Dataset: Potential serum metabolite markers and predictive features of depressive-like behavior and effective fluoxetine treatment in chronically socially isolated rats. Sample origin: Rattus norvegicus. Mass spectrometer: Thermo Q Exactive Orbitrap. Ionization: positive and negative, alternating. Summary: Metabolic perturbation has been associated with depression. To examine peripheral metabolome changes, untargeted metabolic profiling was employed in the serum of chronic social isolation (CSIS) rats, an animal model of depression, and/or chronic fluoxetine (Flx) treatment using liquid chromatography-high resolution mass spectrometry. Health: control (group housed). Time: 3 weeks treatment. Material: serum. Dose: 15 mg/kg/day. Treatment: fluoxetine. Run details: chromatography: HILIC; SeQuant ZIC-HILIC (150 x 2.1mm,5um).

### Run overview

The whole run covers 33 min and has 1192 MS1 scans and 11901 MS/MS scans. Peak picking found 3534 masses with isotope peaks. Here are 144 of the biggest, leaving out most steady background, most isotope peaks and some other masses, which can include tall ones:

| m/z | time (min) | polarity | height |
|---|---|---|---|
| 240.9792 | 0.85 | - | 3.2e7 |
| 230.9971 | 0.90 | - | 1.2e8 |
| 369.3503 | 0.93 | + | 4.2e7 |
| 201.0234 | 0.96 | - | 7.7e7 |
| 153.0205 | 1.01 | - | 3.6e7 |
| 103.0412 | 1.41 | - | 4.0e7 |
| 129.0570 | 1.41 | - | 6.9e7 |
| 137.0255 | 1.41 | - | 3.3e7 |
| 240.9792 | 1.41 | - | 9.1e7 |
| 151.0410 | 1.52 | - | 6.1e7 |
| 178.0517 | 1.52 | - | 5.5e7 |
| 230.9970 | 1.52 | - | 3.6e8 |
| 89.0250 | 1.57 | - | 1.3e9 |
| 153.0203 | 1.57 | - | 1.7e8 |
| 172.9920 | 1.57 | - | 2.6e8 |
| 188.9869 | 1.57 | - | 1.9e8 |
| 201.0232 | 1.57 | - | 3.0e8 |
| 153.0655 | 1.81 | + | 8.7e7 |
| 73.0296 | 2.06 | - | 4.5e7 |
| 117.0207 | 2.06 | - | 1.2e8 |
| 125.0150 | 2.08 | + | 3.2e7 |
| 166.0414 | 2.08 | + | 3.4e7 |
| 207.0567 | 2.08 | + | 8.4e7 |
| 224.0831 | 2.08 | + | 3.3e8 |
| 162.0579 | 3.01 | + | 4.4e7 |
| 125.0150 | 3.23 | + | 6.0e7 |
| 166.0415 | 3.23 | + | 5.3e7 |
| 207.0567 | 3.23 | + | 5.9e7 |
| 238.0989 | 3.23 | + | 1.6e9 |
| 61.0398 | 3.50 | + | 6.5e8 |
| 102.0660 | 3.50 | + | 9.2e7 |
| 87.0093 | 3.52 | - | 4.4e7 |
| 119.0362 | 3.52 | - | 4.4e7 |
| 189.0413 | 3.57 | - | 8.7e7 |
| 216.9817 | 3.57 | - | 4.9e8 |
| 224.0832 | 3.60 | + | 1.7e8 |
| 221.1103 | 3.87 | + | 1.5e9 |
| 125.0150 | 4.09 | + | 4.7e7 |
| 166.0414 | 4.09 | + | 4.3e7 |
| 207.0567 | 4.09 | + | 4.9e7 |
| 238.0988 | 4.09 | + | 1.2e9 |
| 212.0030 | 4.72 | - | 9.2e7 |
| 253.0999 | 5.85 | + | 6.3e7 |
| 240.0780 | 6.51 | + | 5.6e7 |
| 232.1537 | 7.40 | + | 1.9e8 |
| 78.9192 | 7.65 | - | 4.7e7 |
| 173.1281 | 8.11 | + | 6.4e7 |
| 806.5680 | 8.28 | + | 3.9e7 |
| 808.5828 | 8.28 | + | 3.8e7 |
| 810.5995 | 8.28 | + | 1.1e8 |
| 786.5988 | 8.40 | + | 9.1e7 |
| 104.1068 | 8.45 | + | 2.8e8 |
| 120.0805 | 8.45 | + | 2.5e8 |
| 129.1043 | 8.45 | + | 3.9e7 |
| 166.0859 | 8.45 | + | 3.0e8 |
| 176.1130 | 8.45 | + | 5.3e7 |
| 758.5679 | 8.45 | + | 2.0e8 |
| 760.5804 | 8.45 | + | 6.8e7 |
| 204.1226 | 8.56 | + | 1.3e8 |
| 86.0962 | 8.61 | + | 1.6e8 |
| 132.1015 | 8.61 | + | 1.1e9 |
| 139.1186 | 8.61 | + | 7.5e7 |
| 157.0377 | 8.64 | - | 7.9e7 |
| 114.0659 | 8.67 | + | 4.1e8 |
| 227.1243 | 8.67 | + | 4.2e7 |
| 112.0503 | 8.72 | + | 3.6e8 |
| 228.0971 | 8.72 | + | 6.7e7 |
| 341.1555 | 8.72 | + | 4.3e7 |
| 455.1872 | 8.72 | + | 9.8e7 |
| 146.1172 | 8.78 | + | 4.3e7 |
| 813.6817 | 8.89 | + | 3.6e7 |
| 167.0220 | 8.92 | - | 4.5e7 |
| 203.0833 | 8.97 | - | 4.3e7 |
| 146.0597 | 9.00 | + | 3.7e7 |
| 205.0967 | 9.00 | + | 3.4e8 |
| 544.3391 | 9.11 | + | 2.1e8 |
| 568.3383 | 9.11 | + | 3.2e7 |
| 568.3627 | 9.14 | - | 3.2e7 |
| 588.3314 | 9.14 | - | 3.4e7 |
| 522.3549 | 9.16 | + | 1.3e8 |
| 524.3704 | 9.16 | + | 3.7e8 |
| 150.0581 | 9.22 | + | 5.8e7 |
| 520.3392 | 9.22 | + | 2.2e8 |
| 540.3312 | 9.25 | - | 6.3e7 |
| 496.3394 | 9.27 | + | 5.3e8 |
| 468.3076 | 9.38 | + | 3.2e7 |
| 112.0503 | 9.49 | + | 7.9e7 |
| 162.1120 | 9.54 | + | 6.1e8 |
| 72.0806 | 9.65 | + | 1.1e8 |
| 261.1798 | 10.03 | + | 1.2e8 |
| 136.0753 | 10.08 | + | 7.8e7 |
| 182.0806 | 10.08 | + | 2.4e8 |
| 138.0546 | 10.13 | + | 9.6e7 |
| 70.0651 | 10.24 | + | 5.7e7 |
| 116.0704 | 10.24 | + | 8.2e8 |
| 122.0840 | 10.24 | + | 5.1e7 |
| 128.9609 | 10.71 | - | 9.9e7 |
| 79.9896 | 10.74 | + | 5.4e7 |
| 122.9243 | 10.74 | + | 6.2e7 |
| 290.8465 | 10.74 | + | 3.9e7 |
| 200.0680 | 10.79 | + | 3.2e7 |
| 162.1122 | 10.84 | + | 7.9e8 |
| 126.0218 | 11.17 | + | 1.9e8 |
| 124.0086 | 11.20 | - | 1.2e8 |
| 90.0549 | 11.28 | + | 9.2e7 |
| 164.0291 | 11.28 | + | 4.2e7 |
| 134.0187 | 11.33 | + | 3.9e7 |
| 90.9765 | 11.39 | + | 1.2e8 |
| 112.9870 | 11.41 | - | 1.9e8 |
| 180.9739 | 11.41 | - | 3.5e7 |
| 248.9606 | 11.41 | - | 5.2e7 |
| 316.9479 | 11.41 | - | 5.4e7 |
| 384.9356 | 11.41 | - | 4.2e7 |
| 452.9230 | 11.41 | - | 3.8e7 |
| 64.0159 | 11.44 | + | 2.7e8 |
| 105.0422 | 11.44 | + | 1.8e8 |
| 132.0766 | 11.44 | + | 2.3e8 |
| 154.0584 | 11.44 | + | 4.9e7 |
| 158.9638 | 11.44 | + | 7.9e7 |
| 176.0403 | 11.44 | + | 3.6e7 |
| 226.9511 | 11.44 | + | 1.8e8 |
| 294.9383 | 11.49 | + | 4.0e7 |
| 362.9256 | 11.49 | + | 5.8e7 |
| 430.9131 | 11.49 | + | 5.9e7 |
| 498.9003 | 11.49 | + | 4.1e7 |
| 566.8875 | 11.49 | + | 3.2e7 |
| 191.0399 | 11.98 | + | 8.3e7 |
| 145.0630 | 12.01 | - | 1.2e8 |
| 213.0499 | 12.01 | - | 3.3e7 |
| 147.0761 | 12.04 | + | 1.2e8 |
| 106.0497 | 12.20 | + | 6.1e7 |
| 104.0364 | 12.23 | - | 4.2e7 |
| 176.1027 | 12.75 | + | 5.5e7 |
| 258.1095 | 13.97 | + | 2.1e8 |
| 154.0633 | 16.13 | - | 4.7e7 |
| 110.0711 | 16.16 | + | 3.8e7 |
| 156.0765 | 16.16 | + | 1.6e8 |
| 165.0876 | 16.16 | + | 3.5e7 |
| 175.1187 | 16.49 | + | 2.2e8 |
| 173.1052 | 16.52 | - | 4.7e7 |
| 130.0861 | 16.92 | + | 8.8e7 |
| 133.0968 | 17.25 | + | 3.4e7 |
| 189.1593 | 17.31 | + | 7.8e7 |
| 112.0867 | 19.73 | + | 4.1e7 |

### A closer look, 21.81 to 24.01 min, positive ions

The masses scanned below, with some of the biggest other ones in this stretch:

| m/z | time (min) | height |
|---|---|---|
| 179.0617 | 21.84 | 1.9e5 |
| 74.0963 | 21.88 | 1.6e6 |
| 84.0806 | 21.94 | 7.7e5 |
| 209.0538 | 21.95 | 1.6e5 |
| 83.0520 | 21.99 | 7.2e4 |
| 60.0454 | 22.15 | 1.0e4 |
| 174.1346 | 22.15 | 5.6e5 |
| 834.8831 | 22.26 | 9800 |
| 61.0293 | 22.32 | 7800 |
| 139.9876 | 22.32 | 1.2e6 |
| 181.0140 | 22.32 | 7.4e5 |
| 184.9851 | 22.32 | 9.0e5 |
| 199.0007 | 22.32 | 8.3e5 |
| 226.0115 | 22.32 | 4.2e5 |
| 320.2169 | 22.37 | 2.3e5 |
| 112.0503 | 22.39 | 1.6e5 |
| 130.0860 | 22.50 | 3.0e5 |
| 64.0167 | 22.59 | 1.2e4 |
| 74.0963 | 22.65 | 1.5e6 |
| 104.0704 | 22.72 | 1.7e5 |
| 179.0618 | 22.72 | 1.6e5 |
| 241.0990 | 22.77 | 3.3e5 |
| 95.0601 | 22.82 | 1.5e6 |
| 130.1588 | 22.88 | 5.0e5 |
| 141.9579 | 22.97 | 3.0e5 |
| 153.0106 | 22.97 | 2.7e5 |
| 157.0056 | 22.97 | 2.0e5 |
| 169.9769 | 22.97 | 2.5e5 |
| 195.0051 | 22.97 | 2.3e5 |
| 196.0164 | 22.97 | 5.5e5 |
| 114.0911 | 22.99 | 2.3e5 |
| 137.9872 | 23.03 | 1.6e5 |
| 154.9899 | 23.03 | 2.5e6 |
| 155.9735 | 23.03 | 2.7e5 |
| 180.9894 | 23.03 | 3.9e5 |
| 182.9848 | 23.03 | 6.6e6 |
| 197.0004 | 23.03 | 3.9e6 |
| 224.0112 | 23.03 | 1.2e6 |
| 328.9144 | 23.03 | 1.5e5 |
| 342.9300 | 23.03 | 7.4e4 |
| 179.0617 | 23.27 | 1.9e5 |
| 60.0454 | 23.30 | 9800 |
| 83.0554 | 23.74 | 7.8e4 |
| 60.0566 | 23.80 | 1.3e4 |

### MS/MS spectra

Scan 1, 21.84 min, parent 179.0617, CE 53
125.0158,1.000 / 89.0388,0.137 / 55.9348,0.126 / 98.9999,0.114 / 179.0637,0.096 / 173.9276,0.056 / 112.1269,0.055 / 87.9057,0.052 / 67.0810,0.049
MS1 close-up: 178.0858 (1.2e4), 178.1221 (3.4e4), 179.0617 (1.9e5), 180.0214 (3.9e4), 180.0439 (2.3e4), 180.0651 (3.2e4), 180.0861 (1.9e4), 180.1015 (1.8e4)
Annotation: Ion formula probably C11H12Cl+. Estimated probability 0.69.
Fragment ions: 179.0637 = precursor; 125.0158 = C7H6Cl+ (C4H6 lost); 98.9999 = C5H4Cl+ (C6H8 lost); 89.0388 = C7H5+ (C4H7Cl lost)
Chance of each structure for C11H13ClO [M+H-H2O]+: 0.13 1-(4-chlorophenyl)cyclopentan-1-ol, OC1(c2ccc(Cl)cc2)CCCC1; 0.06 1-(2-chlorophenyl)cyclopentan-1-ol, OC1(c2ccccc2Cl)CCCC1; 0.81 not listed

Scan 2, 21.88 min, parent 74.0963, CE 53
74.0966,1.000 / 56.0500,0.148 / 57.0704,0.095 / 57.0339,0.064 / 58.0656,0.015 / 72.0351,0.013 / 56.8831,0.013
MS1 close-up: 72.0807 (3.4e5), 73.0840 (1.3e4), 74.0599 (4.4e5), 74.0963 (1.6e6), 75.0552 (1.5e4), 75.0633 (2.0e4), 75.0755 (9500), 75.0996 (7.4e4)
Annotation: Ion C4H12N+, likely [M+H]+ of C4H11N; structure open.

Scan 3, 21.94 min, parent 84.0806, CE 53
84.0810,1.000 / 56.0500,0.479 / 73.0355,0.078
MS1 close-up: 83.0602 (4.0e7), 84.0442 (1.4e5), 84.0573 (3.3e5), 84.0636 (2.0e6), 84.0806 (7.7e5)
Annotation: Composition C5H10N+; not identified further. A better scan would help confirm this. Estimated probability 0.98. The spectrum may be mixed.
Fragment ions: 84.0810 = precursor; 56.0500 = C3H6N+ (C2H4 lost)
Chance of each structure for C5H11NO [M+H-H2O]+: 0.22 Prolinol, OCC1CCCN1; 0.78 not listed

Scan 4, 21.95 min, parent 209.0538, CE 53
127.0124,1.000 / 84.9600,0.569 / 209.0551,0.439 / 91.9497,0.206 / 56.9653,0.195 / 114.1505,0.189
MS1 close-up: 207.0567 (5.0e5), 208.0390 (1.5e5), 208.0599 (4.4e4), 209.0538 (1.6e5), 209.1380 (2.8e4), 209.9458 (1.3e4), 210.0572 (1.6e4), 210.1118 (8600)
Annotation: Composition C12H12ClO+; not identified further. The selected precursor is its M+2 isotope peak.

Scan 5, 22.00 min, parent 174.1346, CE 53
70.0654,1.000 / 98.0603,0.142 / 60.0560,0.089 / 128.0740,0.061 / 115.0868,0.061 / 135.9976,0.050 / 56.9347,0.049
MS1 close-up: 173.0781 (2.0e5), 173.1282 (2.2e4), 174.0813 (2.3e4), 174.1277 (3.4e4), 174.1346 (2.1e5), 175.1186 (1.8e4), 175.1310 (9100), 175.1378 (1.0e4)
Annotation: Ion C6H16N5O+, likely [M+H]+ of C6H15N5O; structure open. Estimated probability 0.96.
Fragment ions: 115.0868 = C5H11N2O+ (CH5N3 lost); 70.0654 = C4H8N+
Chance of each structure for C6H15N5O [M+H]+: 0.44 2-amino-5-carbamimidamidopentanimidic acid, N=C(N)NCCCC(N)C(N)=O; 0.56 not listed

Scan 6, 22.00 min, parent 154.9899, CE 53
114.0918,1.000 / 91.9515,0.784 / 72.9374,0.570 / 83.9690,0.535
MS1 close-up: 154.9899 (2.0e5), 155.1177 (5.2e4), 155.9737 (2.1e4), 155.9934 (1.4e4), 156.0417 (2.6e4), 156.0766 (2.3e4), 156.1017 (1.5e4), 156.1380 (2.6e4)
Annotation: Reads as inorganic or metal-containing ion. Estimated probability 0.65.

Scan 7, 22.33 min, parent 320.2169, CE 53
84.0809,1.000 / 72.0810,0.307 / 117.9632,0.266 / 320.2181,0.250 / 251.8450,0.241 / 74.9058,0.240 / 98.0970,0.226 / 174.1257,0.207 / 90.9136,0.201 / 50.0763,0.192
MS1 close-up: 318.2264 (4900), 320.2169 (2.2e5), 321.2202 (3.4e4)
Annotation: Candidate ion formulas, none certain: C14H30N3O5+, score 0.20.

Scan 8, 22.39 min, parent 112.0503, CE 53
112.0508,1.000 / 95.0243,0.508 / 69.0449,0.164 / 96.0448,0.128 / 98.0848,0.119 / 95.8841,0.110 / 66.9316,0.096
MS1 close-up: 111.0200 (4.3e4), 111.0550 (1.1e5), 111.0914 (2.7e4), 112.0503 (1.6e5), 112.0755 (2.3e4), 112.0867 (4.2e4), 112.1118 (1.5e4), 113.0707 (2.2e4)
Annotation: [M+H]+ of C4H5N3O; best candidate, uncertain: Cytosine, N=c1ccnc(O)[nH]1. Estimated probability 0.56.
Fragment ions: 112.0508 = precursor; 95.0243 = C4H3N2O+ (NH3 lost); 69.0449 = C3H5N2+ (HNCO lost)
Chance of each structure for C4H5N3O [M+H]+: 0.56 Cytosine, N=c1ccnc(O)[nH]1; 0.03 Imexon, NC1=NC(=O)N2CC12; 0.41 not listed

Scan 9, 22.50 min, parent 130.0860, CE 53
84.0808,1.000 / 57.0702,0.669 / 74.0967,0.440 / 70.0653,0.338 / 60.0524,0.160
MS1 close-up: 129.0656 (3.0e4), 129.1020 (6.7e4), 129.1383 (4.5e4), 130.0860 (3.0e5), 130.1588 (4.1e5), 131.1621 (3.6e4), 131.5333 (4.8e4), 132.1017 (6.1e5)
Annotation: Ion C6H12NO2+, likely [M+H]+ of C6H11NO2; structure open. Estimated probability 0.71. The spectrum may be mixed.
Fragment ions: 84.0808 = C5H10N+ (CH2O2 lost); 74.0967 = C4H12N+ (C2O2 lost); 70.0653 = C4H8N+ (C2H4O2 lost); 57.0702 = C4H9+ (C2H3NO2 lost)
Chance of each structure for C6H11NO2 [M+H]+: 0.34 Pipecolic acid, O=C(O)C1CCCCN1; 0.66 not listed

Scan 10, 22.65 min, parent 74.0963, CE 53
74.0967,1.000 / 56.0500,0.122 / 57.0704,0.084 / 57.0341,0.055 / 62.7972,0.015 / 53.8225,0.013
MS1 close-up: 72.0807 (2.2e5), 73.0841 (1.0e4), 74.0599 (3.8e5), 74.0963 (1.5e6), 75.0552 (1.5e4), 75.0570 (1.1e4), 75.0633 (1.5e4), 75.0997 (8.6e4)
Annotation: Ion formula probably C4H12N+.

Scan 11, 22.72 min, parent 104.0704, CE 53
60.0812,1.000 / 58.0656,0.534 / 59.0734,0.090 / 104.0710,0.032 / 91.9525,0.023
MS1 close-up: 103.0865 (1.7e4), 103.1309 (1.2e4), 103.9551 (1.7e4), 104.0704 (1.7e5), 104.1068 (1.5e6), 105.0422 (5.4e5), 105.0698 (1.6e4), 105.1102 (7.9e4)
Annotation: Ion C4H10NO2+, likely [M+H]+ of C4H9NO2; structure open. Estimated probability 0.74. The spectrum may be mixed.
Fragment ions: 104.0710 = precursor; 60.0812 = C3H10N+ (CO2 lost); 58.0656 = C3H8N+ (CH2O2 lost)

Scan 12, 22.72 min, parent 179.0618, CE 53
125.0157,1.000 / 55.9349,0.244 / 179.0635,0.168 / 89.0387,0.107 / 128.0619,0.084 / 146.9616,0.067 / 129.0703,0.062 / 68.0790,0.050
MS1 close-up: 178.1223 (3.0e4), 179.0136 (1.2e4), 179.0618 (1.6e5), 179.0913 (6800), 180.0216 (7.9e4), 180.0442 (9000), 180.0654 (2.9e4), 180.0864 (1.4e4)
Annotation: Ion formula probably C11H12Cl+. Estimated probability 0.69.
Fragment ions: 179.0635 = precursor; 129.0703 = C10H9+ (CH3Cl lost); 125.0157 = C7H6Cl+ (C4H6 lost); 89.0387 = C7H5+ (C4H7Cl lost)
Chance of each structure for C11H13ClO [M+H-H2O]+: 0.13 1-(4-chlorophenyl)cyclopentan-1-ol, OC1(c2ccc(Cl)cc2)CCCC1; 0.06 1-(2-chlorophenyl)cyclopentan-1-ol, OC1(c2ccccc2Cl)CCCC1; 0.81 not listed

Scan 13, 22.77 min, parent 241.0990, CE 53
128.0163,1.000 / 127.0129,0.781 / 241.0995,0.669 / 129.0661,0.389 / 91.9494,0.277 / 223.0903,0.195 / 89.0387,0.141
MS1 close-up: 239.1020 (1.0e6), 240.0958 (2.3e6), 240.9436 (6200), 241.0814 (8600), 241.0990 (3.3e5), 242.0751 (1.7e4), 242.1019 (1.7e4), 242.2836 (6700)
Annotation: Precursor loses H2O to 223.0903.

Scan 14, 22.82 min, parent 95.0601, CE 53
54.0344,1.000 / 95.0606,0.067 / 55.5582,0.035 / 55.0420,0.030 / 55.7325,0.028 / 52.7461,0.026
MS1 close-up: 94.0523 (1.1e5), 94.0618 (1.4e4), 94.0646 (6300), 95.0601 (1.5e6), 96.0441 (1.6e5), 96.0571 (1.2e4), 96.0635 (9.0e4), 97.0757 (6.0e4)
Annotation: Composition C5H7N2+; not identified further. Estimated probability 1.00.
Fragment ions: 95.0606 = precursor; 54.0344 = C3H4N+ (C2H3N lost)

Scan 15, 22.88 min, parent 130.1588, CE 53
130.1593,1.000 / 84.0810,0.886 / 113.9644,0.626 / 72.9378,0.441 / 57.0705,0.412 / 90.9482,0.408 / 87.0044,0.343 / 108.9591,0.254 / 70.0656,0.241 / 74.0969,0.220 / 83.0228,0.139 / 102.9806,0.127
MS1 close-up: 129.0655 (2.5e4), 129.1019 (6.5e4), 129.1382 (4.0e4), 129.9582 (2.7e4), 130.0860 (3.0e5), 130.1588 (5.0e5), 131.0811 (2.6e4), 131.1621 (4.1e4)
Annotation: Ion formula probably C8H20N+. Much of the strong signal is not assigned to this ion.

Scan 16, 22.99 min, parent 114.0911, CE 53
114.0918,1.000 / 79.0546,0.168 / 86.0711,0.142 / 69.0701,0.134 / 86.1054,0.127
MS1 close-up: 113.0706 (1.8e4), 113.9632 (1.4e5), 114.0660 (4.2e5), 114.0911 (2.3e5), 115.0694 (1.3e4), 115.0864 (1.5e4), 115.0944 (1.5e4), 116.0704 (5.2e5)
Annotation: Composition C6H12NO+; not identified further. Estimated probability 1.00.
Fragment ions: 114.0918 = precursor; 79.0546 = C6H7+ (H2O + NH3 lost); 69.0701 = C5H9+ (CH3NO lost)

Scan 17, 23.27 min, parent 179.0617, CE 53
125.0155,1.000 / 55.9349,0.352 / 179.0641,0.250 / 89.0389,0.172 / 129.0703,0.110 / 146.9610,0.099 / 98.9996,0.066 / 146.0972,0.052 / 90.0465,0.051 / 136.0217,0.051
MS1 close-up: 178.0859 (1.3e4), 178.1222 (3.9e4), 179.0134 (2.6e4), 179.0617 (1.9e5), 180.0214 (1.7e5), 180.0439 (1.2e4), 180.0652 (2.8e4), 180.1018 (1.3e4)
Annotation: Ion formula probably C11H12Cl+. Estimated probability 0.69.
Fragment ions: 179.0641 = precursor; 129.0703 = C10H9+ (CH3Cl lost); 125.0155 = C7H6Cl+ (C4H6 lost); 98.9996 = C5H4Cl+ (C6H8 lost); 89.0389 = C7H5+ (C4H7Cl lost)
Chance of each structure for C11H13ClO [M+H-H2O]+: 0.13 1-(4-chlorophenyl)cyclopentan-1-ol, OC1(c2ccc(Cl)cc2)CCCC1; 0.06 1-(2-chlorophenyl)cyclopentan-1-ol, OC1(c2ccccc2Cl)CCCC1; 0.81 not listed

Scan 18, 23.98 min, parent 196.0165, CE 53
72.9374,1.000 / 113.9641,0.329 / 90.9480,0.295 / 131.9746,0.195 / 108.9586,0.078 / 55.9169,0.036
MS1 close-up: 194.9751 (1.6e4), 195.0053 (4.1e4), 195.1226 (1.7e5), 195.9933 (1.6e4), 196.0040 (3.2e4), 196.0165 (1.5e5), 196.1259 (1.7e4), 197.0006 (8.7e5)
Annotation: Reads as inorganic or metal-containing ion. Estimated probability 0.80.

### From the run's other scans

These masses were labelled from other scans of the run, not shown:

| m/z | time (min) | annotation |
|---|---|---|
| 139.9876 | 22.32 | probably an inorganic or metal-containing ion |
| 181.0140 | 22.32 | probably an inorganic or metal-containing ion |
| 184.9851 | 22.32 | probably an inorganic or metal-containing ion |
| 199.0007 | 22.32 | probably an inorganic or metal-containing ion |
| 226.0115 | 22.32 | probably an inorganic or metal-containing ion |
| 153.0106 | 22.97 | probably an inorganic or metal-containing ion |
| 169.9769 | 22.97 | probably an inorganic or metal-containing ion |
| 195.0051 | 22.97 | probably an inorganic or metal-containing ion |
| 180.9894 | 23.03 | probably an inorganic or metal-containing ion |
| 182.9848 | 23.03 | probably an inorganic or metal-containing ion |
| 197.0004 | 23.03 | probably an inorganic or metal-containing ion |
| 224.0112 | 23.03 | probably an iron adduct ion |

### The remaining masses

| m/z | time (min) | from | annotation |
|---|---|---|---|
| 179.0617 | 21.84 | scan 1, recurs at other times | tentatively C11H12Cl+ (perhaps background, or a peak's tail) |
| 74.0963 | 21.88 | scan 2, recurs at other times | probably C4H11N [M+H]+ (perhaps background, or a peak's tail) |
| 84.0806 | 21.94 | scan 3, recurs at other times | probably C5H10N+ (the spectrum may be mixed) (perhaps background, or a peak's tail) |
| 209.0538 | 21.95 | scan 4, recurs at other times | perhaps an isotope peak of C12H12ClO+ (perhaps background, or a peak's tail) |
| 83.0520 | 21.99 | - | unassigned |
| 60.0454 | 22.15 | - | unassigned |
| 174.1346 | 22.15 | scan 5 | probably C6H15N5O [M+H]+ |
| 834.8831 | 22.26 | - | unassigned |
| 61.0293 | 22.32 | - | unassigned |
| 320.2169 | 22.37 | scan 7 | unassigned |
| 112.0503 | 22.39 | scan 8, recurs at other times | tentatively Cytosine, C4H5N3O [M+H]+ (perhaps background, or a peak's tail) |
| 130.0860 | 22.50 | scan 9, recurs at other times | probably C6H11NO2 [M+H]+ (the spectrum may be mixed) (perhaps background, or a peak's tail) |
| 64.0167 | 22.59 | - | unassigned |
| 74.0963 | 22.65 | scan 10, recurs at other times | tentatively C4H12N+ (perhaps background, or a peak's tail) |
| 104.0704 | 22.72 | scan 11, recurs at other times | probably C4H9NO2 [M+H]+ (the spectrum may be mixed) (perhaps background, or a peak's tail) |
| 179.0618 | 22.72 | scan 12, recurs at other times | tentatively C11H12Cl+ (perhaps background, or a peak's tail) |
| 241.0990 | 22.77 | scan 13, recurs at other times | unassigned (perhaps background, or a peak's tail) |
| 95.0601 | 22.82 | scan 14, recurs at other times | C5H7N2+ (perhaps background, or a peak's tail) |
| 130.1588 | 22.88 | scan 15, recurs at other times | tentatively C8H20N+ (the spectrum may be mixed) (perhaps background, or a peak's tail) |
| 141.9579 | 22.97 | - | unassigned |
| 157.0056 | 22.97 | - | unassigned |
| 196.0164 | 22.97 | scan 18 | probably an inorganic or metal-containing ion |
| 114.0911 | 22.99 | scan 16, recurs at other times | C6H12NO+ (perhaps background, or a peak's tail) |
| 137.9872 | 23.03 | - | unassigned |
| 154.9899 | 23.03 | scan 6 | probably an inorganic or metal-containing ion |
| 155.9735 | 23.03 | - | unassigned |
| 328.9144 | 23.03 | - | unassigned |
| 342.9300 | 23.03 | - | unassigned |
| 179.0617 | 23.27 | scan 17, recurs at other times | tentatively C11H12Cl+ (perhaps background, or a peak's tail) |
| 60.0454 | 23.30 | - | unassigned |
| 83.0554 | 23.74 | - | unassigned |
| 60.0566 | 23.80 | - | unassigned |